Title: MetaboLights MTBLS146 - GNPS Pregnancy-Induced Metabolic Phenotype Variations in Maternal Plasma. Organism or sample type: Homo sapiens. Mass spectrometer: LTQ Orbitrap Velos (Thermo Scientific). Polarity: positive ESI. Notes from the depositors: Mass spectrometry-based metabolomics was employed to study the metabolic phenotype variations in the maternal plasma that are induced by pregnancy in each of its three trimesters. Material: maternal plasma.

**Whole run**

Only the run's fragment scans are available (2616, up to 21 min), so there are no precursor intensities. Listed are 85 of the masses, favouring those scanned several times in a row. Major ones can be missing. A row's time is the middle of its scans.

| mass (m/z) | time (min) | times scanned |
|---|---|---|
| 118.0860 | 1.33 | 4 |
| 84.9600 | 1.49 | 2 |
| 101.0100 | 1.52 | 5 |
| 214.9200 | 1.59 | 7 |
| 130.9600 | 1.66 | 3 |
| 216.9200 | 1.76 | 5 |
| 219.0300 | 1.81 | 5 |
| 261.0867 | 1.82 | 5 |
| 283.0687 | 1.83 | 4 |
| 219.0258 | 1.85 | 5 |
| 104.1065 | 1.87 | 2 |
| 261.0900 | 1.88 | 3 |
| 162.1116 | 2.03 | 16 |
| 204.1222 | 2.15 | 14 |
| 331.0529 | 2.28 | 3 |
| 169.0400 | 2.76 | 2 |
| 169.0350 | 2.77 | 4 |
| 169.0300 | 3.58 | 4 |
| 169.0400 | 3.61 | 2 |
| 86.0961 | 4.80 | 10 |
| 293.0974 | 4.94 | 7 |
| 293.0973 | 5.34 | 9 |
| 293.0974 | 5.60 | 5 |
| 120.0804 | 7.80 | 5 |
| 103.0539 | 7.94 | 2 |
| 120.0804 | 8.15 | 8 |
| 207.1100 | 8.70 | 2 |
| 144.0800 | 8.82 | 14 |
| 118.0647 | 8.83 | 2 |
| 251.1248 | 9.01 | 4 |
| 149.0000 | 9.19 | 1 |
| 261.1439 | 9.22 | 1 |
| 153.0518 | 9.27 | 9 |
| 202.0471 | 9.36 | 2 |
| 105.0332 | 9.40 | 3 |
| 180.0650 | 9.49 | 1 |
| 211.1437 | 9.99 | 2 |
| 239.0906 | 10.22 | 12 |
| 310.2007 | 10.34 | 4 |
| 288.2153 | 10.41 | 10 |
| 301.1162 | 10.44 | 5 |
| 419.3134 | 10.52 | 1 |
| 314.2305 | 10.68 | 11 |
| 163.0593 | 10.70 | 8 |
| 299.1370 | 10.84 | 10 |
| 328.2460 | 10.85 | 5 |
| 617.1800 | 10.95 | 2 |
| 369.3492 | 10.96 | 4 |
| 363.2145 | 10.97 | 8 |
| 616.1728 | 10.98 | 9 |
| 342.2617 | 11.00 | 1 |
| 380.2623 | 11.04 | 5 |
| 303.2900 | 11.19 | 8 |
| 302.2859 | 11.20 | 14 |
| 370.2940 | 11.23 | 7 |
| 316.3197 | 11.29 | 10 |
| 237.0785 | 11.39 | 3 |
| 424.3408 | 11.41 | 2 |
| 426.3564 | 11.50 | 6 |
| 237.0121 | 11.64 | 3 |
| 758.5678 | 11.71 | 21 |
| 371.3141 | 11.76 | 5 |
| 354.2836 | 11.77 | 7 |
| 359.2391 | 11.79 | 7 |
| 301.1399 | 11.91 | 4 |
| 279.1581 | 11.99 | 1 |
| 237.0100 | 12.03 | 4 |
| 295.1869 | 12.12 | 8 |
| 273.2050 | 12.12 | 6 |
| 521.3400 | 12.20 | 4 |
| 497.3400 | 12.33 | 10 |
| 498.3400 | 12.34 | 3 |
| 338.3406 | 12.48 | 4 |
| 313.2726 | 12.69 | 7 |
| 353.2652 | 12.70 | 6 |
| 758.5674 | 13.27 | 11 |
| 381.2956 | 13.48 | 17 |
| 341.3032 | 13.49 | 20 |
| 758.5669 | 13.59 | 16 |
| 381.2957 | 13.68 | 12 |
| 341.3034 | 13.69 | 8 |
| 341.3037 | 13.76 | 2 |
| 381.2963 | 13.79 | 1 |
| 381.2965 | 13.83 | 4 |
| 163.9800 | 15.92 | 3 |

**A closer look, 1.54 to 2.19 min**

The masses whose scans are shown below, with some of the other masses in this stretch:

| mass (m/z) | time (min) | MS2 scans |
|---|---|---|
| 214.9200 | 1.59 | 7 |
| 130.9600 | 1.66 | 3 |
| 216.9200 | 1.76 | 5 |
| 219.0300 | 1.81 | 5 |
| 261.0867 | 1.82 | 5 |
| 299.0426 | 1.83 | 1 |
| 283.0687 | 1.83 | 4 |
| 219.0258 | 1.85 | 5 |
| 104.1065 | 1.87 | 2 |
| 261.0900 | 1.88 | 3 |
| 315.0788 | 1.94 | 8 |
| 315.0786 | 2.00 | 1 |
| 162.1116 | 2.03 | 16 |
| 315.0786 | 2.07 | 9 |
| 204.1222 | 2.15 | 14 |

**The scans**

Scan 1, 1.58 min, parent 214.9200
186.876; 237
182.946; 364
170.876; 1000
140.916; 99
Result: Likely inorganic or metal-containing ion.

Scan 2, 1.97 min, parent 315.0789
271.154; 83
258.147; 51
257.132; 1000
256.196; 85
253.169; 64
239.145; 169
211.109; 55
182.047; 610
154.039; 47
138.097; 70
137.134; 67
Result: Composition C10H16N2NaO8+; not identified further. A better scan would help confirm this. Much of the strong signal is not assigned to this ion.

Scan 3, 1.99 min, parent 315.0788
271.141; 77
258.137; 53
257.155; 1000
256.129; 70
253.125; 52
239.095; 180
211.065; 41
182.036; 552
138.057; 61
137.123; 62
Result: Ion formula probably C10H16N2NaO8+. A better scan would help confirm this. Much of the strong signal is not assigned to this ion.

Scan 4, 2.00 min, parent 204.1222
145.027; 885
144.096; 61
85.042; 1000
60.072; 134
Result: Composition C9H18NO4+; not identified further. A better scan would help confirm this. Much of the strong signal is not assigned to this ion.

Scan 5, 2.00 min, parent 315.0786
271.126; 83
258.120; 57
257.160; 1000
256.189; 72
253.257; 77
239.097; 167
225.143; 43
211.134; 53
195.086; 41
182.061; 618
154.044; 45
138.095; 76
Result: Ion formula probably C10H16N2NaO8+. A better scan would help confirm this. Much of the strong signal is not assigned to this ion.

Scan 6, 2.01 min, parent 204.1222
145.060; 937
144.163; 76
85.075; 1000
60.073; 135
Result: Composition C9H18NO4+; not identified further. A better scan would help confirm this. Much of the strong signal is not assigned to this ion.

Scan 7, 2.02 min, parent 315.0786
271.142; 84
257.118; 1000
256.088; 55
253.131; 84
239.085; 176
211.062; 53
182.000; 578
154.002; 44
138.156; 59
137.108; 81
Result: Composition C10H16N2NaO8+; not identified further. A better scan would help confirm this. Much of the strong signal is not assigned to this ion.

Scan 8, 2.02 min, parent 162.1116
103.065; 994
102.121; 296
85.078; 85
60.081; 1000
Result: Ion formula probably C7H16NO3+. A better scan would help confirm this. Much of the strong signal is not assigned to this ion.

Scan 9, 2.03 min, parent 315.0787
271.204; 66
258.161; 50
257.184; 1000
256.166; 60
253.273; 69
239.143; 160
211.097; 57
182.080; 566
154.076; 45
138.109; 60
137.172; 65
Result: Ion formula probably C10H16N2NaO8+. A better scan would help confirm this. Much of the strong signal is not assigned to this ion.

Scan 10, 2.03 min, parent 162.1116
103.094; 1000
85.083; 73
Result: Ion formula probably C7H16NO3+. A better scan would help confirm this. Much of the strong signal is not assigned to this ion.

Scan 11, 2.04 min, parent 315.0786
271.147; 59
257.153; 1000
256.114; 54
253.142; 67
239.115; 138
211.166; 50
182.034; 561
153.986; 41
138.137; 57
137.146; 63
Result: Ion formula probably C10H16N2NaO8+. A better scan would help confirm this. Much of the strong signal is not assigned to this ion.

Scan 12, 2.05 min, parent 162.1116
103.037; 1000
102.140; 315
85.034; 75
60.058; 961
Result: Composition C7H16NO3+; not identified further. A better scan would help confirm this. Much of the strong signal is not assigned to this ion.

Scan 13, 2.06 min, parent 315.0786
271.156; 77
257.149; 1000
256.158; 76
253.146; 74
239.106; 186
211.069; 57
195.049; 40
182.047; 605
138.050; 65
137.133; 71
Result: Ion formula probably C10H16N2NaO8+. A better scan would help confirm this. Much of the strong signal is not assigned to this ion.

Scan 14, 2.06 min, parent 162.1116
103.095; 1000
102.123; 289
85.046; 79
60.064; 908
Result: Ion formula probably C7H16NO3+. A better scan would help confirm this. Much of the strong signal is not assigned to this ion.

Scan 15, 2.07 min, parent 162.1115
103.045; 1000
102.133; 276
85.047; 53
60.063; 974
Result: Ion formula probably C7H16NO3+. A better scan would help confirm this. Much of the strong signal is not assigned to this ion.

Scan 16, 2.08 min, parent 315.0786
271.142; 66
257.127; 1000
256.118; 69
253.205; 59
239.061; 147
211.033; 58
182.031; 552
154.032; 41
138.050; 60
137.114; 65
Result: Ion formula probably C10H16N2NaO8+. A better scan would help confirm this. Much of the strong signal is not assigned to this ion.

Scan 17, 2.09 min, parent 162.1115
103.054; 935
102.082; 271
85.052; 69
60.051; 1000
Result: Ion formula probably C7H16NO3+. A better scan would help confirm this. Much of the strong signal is not assigned to this ion.

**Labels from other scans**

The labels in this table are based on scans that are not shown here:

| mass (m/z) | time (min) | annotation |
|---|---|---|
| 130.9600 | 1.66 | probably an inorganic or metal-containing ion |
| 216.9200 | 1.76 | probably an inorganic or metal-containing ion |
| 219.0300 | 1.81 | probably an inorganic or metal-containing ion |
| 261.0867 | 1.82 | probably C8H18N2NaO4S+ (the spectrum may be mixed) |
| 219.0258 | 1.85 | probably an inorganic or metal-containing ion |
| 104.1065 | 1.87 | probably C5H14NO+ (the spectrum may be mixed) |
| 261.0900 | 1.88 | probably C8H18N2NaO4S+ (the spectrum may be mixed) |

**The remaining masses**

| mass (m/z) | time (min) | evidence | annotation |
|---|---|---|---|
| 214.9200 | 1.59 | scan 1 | probably an inorganic or metal-containing ion |
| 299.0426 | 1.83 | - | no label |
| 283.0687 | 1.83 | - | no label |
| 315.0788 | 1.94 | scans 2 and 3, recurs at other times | probably C10H16N2NaO8+ (the spectrum may be mixed) (perhaps background, or a peak's tail) |
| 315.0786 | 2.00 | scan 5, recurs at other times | tentatively C10H16N2NaO8+ (the spectrum may be mixed) (perhaps background, or a peak's tail) |
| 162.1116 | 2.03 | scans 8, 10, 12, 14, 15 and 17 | tentatively C7H16NO3+ (the spectrum may be mixed) |
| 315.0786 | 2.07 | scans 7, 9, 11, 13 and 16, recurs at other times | probably C10H16N2NaO8+ (the spectrum may be mixed) (perhaps background, or a peak's tail) |
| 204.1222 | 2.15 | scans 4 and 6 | probably C9H18NO4+ (the spectrum may be mixed) |